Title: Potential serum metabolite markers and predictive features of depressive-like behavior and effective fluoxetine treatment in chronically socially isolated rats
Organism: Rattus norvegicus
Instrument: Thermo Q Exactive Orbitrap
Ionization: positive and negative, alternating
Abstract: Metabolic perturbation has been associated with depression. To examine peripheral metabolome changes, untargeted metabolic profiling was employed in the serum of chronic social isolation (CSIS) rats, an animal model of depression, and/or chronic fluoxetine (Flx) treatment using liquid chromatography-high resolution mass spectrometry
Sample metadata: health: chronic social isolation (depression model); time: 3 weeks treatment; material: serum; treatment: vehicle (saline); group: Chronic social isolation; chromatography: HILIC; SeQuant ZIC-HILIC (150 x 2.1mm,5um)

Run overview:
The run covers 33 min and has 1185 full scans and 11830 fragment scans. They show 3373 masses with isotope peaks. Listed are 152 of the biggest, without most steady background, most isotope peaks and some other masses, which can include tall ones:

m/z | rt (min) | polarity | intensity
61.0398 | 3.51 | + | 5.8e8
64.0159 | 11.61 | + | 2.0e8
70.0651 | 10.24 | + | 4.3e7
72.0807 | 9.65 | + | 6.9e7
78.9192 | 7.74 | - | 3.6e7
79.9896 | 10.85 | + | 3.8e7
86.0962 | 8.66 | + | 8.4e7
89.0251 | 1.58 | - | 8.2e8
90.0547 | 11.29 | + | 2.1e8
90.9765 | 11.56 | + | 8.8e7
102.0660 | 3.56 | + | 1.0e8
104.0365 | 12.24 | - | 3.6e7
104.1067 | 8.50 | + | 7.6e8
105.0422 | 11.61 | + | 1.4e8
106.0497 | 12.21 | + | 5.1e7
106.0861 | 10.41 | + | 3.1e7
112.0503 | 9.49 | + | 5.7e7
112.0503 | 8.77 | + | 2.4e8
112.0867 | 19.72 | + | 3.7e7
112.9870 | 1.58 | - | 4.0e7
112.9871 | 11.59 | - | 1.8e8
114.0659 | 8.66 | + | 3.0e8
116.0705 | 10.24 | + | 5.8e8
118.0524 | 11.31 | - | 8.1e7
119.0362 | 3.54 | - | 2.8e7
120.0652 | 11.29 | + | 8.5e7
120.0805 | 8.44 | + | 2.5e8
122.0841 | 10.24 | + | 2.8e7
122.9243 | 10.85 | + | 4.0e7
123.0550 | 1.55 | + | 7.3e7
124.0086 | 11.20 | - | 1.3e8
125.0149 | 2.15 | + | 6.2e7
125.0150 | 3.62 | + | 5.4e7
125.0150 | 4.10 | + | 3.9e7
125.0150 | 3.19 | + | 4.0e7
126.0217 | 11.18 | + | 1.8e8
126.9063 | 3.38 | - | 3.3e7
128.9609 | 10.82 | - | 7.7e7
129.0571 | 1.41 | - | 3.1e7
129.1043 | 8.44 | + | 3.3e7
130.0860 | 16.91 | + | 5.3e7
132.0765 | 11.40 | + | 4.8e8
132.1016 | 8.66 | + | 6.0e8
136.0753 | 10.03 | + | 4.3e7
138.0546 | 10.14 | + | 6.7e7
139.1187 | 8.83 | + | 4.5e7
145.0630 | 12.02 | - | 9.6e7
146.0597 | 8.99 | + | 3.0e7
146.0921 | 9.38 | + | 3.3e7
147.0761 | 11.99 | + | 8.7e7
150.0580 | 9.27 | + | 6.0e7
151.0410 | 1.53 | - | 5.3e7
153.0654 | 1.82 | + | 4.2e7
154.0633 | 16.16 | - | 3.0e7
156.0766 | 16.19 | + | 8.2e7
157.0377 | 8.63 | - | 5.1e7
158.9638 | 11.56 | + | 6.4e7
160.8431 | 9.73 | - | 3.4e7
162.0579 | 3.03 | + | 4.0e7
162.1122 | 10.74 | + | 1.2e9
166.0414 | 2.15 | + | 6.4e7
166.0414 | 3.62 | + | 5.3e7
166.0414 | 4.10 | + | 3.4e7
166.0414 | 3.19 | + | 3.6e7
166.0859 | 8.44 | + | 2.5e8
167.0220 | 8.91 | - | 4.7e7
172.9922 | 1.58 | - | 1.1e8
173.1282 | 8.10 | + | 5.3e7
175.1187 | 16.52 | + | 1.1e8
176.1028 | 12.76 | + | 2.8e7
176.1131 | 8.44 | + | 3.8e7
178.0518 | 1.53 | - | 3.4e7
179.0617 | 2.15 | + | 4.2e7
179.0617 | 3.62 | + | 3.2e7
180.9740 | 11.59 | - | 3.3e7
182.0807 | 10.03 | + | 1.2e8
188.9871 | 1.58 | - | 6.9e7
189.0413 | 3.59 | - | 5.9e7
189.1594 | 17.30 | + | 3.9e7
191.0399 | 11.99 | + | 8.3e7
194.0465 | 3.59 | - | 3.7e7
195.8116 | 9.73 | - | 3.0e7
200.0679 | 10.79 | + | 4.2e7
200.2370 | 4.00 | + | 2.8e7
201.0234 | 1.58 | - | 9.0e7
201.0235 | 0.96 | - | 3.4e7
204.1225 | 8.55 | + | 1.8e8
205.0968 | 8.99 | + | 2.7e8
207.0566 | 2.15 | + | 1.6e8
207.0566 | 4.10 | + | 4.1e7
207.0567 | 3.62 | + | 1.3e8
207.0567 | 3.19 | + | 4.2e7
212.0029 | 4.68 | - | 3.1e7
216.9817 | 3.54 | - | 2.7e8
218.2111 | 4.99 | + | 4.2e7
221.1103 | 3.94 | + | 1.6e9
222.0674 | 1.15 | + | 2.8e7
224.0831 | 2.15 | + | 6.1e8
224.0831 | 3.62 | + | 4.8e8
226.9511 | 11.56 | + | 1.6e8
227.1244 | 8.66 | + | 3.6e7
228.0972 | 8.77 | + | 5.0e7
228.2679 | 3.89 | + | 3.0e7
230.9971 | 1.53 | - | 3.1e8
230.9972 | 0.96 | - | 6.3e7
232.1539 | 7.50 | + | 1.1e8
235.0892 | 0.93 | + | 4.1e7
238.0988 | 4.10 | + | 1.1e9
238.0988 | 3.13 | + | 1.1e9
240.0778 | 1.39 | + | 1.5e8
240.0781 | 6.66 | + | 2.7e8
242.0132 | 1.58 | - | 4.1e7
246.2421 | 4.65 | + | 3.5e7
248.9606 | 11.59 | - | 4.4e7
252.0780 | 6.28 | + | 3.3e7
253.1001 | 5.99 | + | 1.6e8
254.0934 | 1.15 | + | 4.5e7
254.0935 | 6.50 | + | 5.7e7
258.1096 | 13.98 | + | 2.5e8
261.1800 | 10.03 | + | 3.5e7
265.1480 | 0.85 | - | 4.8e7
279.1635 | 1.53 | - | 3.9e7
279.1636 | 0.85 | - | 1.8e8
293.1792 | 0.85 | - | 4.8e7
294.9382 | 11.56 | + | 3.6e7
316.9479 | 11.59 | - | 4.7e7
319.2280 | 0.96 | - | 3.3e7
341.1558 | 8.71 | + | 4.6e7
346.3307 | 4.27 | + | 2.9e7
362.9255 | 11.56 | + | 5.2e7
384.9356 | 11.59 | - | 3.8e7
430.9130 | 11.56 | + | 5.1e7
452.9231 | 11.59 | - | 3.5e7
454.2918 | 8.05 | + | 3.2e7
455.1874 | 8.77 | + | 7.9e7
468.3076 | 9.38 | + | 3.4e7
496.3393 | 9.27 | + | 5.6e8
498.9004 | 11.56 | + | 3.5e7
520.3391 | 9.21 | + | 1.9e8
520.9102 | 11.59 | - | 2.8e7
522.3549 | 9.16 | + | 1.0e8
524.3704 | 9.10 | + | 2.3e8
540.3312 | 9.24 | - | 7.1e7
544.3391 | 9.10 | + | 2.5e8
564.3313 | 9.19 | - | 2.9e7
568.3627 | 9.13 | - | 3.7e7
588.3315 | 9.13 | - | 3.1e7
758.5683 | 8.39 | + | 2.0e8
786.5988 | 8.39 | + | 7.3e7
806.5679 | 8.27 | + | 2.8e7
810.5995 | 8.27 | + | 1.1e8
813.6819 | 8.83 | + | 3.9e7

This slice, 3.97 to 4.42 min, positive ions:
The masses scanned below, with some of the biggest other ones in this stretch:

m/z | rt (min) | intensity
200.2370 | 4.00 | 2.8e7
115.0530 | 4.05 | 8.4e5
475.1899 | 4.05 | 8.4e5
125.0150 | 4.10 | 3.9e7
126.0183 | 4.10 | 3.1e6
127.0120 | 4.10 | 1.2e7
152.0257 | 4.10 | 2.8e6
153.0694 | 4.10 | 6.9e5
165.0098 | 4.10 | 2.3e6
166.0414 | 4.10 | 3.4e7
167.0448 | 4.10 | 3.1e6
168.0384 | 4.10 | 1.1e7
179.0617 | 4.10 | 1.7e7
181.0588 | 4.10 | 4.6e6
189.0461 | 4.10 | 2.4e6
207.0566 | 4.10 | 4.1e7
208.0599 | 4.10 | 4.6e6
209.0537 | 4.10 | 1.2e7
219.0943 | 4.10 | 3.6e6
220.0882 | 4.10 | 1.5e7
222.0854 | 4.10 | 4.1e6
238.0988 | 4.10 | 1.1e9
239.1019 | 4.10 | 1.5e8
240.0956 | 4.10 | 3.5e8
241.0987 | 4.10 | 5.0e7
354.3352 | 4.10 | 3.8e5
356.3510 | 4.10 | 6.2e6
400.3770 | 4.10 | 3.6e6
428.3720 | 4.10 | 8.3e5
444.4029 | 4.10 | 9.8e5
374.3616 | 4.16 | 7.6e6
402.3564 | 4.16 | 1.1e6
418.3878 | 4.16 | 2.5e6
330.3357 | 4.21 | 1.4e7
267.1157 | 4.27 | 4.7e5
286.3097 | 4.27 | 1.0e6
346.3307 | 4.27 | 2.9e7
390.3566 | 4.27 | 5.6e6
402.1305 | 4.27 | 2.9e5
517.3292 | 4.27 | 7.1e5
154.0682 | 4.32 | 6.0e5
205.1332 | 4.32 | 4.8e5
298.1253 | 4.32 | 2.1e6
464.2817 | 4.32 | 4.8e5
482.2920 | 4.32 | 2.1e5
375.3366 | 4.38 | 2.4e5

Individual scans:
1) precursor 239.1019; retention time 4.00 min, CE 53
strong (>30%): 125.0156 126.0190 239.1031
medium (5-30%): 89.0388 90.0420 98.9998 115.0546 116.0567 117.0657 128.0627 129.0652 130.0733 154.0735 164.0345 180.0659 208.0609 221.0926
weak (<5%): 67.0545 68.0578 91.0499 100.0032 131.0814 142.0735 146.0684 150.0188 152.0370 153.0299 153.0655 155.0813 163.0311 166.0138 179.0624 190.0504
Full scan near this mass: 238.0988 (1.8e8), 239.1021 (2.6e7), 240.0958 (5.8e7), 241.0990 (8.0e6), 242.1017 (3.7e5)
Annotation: Composition C13H17ClNO+; not identified further. What was isolated is the M+1 isotope of that ion.

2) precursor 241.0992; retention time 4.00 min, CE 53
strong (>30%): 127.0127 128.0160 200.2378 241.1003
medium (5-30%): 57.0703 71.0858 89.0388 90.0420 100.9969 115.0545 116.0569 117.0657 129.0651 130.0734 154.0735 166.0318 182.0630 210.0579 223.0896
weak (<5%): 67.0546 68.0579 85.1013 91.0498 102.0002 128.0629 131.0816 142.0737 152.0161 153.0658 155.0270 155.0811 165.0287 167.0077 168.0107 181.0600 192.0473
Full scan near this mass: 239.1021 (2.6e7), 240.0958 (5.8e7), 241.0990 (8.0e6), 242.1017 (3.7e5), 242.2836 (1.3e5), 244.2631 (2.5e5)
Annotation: Best ion formula, uncertain: C11H15N2O4+. What was isolated is the M+2 isotope of that ion.

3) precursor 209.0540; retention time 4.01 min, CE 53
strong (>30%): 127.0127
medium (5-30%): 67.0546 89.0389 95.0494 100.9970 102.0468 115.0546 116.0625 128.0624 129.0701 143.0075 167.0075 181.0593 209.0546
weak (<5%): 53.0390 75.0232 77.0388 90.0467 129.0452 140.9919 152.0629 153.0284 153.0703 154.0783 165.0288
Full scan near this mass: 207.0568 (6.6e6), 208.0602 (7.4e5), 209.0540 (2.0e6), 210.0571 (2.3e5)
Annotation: Best ion formula, uncertain: C12H12ClO+. What was isolated is the M+2 isotope of that ion.

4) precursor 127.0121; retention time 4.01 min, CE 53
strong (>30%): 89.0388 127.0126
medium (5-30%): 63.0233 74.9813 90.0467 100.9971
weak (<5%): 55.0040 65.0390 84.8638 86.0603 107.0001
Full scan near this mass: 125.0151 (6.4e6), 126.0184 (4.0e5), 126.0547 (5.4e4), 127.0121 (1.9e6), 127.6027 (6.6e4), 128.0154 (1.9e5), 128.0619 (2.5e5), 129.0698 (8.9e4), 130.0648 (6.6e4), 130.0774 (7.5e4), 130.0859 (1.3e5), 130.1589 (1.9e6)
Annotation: Composition C7H6Cl+; not identified further. What was isolated is the M+2 isotope of that ion.

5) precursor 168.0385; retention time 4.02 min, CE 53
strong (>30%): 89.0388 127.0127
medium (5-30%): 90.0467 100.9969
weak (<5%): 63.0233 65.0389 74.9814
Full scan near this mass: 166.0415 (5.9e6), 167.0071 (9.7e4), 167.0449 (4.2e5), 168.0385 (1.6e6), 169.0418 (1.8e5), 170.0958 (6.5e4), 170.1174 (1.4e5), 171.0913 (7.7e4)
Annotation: Composition C9H9ClN+; not identified further. What was isolated is the M+2 isotope of that ion.

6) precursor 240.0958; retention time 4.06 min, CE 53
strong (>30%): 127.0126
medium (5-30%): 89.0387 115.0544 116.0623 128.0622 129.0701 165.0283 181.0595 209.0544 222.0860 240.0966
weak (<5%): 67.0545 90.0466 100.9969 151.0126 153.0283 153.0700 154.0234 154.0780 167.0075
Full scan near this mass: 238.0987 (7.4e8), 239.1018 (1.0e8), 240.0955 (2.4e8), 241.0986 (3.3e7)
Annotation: Composition C13H17ClNO+; not identified further. What was isolated is the M+2 isotope of that ion.

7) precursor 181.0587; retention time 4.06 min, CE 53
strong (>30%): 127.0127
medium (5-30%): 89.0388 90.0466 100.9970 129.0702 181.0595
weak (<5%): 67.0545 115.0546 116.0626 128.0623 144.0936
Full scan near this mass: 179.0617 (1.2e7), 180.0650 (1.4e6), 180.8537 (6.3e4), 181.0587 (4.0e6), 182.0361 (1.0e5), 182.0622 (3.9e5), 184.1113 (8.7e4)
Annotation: Composition C11H12Cl+; not identified further. What was isolated is the M+2 isotope of that ion.

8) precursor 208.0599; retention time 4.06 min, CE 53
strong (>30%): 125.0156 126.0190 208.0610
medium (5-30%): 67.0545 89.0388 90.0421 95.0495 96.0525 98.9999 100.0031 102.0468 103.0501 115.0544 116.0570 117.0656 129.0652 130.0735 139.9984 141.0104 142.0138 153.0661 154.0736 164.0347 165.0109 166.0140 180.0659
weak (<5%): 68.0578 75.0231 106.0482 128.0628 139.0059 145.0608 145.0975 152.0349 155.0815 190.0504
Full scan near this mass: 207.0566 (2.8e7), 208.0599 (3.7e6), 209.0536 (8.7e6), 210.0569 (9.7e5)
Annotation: Composition C12H12ClO+; not identified further. What was isolated is the M+1 isotope of that ion.

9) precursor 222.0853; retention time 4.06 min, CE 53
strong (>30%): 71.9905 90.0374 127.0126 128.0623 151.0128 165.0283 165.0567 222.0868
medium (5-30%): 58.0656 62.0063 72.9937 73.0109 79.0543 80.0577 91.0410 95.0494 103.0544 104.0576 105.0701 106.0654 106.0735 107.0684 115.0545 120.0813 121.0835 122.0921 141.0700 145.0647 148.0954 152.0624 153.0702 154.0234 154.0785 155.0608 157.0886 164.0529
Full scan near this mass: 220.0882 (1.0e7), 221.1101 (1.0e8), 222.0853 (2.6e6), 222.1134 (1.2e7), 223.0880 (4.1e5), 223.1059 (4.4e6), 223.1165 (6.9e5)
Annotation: Composition C13H15ClN+; not identified further. What was isolated is the M+2 isotope of that ion. The spectrum may be mixed.

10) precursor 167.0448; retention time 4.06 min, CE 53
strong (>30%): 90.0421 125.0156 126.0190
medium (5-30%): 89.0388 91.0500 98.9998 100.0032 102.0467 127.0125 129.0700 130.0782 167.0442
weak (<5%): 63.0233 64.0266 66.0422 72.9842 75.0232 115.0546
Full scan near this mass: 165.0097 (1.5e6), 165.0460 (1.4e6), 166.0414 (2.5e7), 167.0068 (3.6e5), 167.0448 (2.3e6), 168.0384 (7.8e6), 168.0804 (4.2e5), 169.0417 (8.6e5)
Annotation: Composition C9H9ClN+; not identified further. What was isolated is the M+1 isotope of that ion.

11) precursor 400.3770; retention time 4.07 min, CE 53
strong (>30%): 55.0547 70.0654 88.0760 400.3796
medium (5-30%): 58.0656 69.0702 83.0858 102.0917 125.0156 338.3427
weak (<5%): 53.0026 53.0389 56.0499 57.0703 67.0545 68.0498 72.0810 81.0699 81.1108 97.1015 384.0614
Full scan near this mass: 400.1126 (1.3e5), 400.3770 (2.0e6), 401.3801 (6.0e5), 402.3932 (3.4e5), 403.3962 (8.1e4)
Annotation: Likely formula C24H49NO3 ([M+H]+, ion C24H50NO3+). Likely class: Organonitrogen compounds.
Annotated peaks: m/z 400.3796 C24H50NO3+ precursor | m/z 338.3427 C22H44NO+ loss of C2H6O2 | m/z 102.0917 C5H12NO+ | m/z 97.1015 C7H13+ | m/z 88.0760 C4H10NO+ | m/z 83.0858 C6H11+ | m/z 72.0810 C4H10N+ | m/z 70.0654 C4H8N+ | m/z 69.0702 C5H9+ | m/z 67.0545 C5H7+ | m/z 58.0656 C3H8N+ | m/z 57.0703 C4H9+ | m/z 56.0499 C3H6N+ | m/z 55.0547 C4H7+ | m/z 53.0389 C4H5+
Candidates, with the chance of each: CCCCCCCCC=CCCCCCCCCN(CCO)CCOCCO as [M+H]+, p=0.34 | tris(2-hydroxyethyl)-[(Z)-octadec-9-enyl]azanium, CCCCCCCCC=CCCCCCCCC[N+](CCO)(CCO)CCO as [M]+, p=0.04 | something else, p=0.62

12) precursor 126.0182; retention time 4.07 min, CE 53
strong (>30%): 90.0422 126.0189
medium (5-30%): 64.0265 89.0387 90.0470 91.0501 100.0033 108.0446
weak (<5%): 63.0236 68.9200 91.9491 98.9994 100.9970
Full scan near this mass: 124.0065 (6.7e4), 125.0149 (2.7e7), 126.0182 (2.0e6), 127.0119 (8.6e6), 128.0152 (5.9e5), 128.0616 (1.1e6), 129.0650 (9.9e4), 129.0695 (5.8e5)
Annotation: Composition C7H6Cl+; not identified further. What was isolated is the M+1 isotope of that ion.

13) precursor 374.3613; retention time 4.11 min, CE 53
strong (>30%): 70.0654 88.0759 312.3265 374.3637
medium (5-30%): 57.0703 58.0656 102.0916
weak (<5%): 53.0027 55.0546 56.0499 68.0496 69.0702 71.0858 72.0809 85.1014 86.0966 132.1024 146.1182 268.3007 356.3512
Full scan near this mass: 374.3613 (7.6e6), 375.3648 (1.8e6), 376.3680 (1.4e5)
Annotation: Tentatively 2-[hexadecyl-[2-(2-hydroxyethoxy)ethyl]amino]ethanol, CCCCCCCCCCCCCCCCN(CCO)CCOCCO or a related isomer (C22H47NO3, [M+H]+).
Annotated peaks: m/z 374.3637 C22H48NO3+ precursor | m/z 312.3265 C20H42NO+ loss of C2H6O2 | m/z 268.3007 C18H38N+ loss of C4H10O3 | m/z 102.0916 C5H12NO+ | m/z 88.0759 C4H10NO+ | m/z 85.1014 C6H13+ | m/z 71.0858 C5H11+ | m/z 70.0654 C4H8N+ | m/z 68.0496 C4H6N+ | m/z 58.0656 C3H8N+ | m/z 57.0703 C4H9+ | m/z 56.0499 C3H6N+ | m/z 55.0546 C4H7+

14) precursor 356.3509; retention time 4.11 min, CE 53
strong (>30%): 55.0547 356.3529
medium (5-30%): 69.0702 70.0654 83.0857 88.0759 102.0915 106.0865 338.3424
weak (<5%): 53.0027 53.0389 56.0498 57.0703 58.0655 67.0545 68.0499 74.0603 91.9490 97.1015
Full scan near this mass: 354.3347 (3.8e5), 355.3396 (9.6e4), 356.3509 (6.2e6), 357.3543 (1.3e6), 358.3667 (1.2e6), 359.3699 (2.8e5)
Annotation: Comes out with scan 13, and the two masses fit one molecule, C22H47NO3, as [M+H]+ there and [M+H-H2O]+ here. So this ion is probably C22H46NO2+.
Annotated peaks: m/z 356.3529 C22H46NO2+ precursor | m/z 338.3424 C22H44NO+ loss of H2O | m/z 106.0865 C4H12NO2+ | m/z 102.0915 C5H12NO+ | m/z 97.1015 C7H13+ | m/z 88.0759 C4H10NO+ | m/z 83.0857 C6H11+ | m/z 70.0654 C4H8N+ | m/z 69.0702 C5H9+ | m/z 58.0655 C3H8N+ | m/z 57.0703 C4H9+ | m/z 55.0547 C4H7+

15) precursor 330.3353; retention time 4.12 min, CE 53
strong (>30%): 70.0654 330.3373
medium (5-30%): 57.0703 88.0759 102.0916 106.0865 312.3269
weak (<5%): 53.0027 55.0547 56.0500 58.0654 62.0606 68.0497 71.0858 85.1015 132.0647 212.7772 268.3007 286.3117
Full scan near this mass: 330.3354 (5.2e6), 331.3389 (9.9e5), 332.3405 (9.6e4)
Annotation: Level 3: related to the [M+H]+ ion of Lauryldiethanolamine, CCCCCCCCCCCCN(CCO)CCO, with +C4H8 (+56.0626 Da). Likely C20H43NO2, observed as [M+H]+. Suggests C4H8 more (longer chain).
Annotated peaks: m/z 330.3373 C20H44NO2+ precursor | m/z 312.3269 C20H42NO+ loss of H2O | m/z 286.3117 C18H40NO+ loss of C2H4O | m/z 268.3007 C18H38N+ loss of C2H6O2 | m/z 106.0865 C4H12NO2+ | m/z 102.0916 C5H12NO+ | m/z 88.0759 C4H10NO+ | m/z 85.1015 C6H13+ | m/z 71.0858 C5H11+ | m/z 70.0654 C4H8N+ | m/z 68.0497 C4H6N+ | m/z 62.0606 C2H8NO+ | m/z 58.0654 C3H8N+ | m/z 57.0703 C4H9+ | m/z 55.0547 C4H7+

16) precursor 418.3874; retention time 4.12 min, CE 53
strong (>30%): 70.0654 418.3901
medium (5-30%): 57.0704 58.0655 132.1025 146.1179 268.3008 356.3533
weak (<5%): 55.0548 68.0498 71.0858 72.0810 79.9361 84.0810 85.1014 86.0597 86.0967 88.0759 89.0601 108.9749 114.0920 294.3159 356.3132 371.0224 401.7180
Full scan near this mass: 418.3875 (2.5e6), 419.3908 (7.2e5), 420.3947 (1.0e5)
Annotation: [M+H]+ of C24H51NO4; probably CCCCCCCCCCCCCCCCN(CCOCCO)CCOCCO or a near isomer. Likely class: Organonitrogen compounds.
Annotated peaks: m/z 418.3901 C24H52NO4+ precursor | m/z 356.3533 C22H46NO2+ loss of C2H6O2 | m/z 268.3008 C18H38N+ loss of C6H14O4 | m/z 146.1179 C7H16NO2+ | m/z 132.1025 C6H14NO2+ | m/z 88.0759 C4H10NO+ | m/z 86.0967 C5H12N+ | m/z 84.0810 C5H10N+ | m/z 72.0810 C4H10N+ | m/z 71.0858 C5H11+ | m/z 70.0654 C4H8N+ | m/z 68.0498 C4H6N+ | m/z 58.0655 C3H8N+ | m/z 57.0704 C4H9+ | m/z 55.0548 C4H7+

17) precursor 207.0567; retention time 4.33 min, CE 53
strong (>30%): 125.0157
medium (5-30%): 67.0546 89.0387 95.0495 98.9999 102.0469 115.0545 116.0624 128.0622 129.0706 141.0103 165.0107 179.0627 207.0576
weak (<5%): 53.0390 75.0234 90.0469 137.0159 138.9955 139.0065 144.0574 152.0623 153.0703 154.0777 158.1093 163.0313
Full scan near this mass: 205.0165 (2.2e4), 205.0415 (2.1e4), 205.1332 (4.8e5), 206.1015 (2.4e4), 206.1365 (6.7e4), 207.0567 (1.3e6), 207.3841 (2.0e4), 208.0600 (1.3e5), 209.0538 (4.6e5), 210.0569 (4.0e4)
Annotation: Composition C12H12ClO+; not identified further.
Annotated peaks: m/z 207.0576 C12H12ClO+ precursor | m/z 179.0627 C11H12Cl+ loss of CO | m/z 165.0107 C9H6ClO+ loss of C3H6 | m/z 153.0703 C12H9+ | m/z 141.0103 C7H6ClO+ loss of C5H6 | m/z 129.0706 C10H9+ loss of C2H3ClO | m/z 128.0622 C10H8+• | m/z 125.0157 C7H6Cl+ loss of C5H6O | m/z 116.0624 C9H8+• | m/z 115.0545 C9H7+ loss of C3H5ClO | m/z 98.9999 C5H4Cl+ loss of C7H8O | m/z 95.0495 C6H7O+ loss of C6H5Cl | m/z 89.0387 C7H5+ loss of C5H7ClO | m/z 67.0546 C5H7+ loss of C7H5ClO

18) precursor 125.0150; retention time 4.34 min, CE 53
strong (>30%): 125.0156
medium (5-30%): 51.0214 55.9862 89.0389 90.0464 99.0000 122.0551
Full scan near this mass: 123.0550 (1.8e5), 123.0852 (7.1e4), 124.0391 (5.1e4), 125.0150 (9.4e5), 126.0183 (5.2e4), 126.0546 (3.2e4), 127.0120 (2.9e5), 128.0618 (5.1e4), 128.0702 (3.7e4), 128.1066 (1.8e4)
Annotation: Appears at about the same time as scan 17, whose fragments include this mass, so it may be a piece broken off in the ion source. Going by this scan only: Composition C7H6Cl+; not identified further.
Annotated peaks: m/z 125.0156 C7H6Cl+ precursor | m/z 99.0000 C5H4Cl+ loss of C2H2 | m/z 90.0464 C7H6+• | m/z 89.0389 C7H5+ loss of HCl

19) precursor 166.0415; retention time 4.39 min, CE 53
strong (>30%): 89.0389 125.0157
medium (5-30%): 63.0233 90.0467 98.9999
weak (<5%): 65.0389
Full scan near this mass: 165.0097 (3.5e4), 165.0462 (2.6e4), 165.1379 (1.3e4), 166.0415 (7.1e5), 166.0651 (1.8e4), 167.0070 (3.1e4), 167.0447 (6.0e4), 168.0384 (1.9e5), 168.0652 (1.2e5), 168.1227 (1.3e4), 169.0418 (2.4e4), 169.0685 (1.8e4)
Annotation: Composition C9H9ClN+; not identified further. Likely class: Benzene and substituted derivatives.
Annotated peaks: m/z 125.0157 C7H6Cl+ loss of C2H3N | m/z 98.9999 C5H4Cl+ loss of C4H5N | m/z 90.0467 C7H6+• | m/z 89.0389 C7H5+ loss of C2H4ClN | m/z 63.0233 C5H3+ loss of C4H6ClN

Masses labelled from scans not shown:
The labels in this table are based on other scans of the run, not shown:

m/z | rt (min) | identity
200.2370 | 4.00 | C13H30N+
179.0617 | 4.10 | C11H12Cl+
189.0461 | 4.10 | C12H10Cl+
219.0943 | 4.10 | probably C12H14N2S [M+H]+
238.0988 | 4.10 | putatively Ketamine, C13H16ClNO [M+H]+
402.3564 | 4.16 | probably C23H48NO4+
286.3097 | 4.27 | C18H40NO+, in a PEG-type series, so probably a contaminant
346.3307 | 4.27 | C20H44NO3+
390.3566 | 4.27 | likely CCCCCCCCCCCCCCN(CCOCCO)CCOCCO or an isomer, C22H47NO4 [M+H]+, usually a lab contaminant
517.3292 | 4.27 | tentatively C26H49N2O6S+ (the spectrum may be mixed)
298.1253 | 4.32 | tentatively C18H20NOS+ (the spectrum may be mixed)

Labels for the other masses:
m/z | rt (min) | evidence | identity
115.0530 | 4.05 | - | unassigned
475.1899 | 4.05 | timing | probably [2M+H]+ of the molecule that gives 238.0988 (putatively Ketamine)
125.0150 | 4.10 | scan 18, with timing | C7H6Cl+, probably an in-source fragment of the molecule that gives 207.0566 (C12H12ClO+)
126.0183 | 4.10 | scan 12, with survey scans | probably an isotope peak of 125.0150
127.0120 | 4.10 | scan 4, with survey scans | probably an isotope peak of 125.0150
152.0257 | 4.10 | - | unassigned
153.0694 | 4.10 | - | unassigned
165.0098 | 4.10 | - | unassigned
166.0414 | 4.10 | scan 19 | C9H9ClN+
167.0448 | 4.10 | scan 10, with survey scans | probably an isotope peak of 166.0414
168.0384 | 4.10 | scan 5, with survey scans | probably an isotope peak of 166.0414
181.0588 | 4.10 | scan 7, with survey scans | probably an isotope peak of 179.0617
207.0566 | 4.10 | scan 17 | C12H12ClO+
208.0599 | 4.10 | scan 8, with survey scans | probably an isotope peak of 207.0566
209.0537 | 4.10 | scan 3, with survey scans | probably an isotope peak of 207.0566
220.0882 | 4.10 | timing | probably [M+H-H2O]+ of the molecule that gives 238.0988 (putatively Ketamine)
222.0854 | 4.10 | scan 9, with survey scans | probably an isotope peak of 220.0882
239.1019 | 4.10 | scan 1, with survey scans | probably an isotope peak of 238.0988
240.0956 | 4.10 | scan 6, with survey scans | probably an isotope peak of 238.0988
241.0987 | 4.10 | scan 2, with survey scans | probably an isotope peak of 238.0988
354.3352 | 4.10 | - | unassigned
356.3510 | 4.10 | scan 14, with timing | probably [M+H-H2O]+ of the molecule that gives 374.3616 (C22H47NO3), usually a lab contaminant
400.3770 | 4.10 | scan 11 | probably C24H49NO3 [M+H]+
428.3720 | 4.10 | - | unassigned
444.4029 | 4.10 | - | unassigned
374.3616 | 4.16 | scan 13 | tentatively 2-[hexadecyl-[2-(2-hydroxyethoxy)ethyl]amino]ethanol or an isomer, C22H47NO3 [M+H]+, usually a lab contaminant
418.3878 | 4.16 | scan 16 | likely CCCCCCCCCCCCCCCCN(CCOCCO)CCOCCO or an isomer, C24H51NO4 [M+H]+, usually a lab contaminant
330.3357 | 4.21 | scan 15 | probably C20H43NO2 [M+H]+, in a PEG-type series, so probably a contaminant
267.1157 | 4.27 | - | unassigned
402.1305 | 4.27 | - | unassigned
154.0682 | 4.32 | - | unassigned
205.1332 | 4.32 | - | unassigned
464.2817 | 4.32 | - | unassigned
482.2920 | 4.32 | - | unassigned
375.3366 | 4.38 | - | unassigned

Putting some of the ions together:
- At 4.10 min, 3 masses probably come from one molecule, putatively Ketamine (C13H16ClNO): 238.0988 [M+H]+, 220.0882 [M+H-H2O]+ and 475.1899 [2M+H]+.
- At 4.16 min, 2 masses probably come from one molecule, tentatively 2-[hexadecyl-[2-(2-hydroxyethoxy)ethyl]amino]ethanol or an isomer (C22H47NO3), usually a lab contaminant: 374.3616 [M+H]+ and 356.3510 [M+H-H2O]+.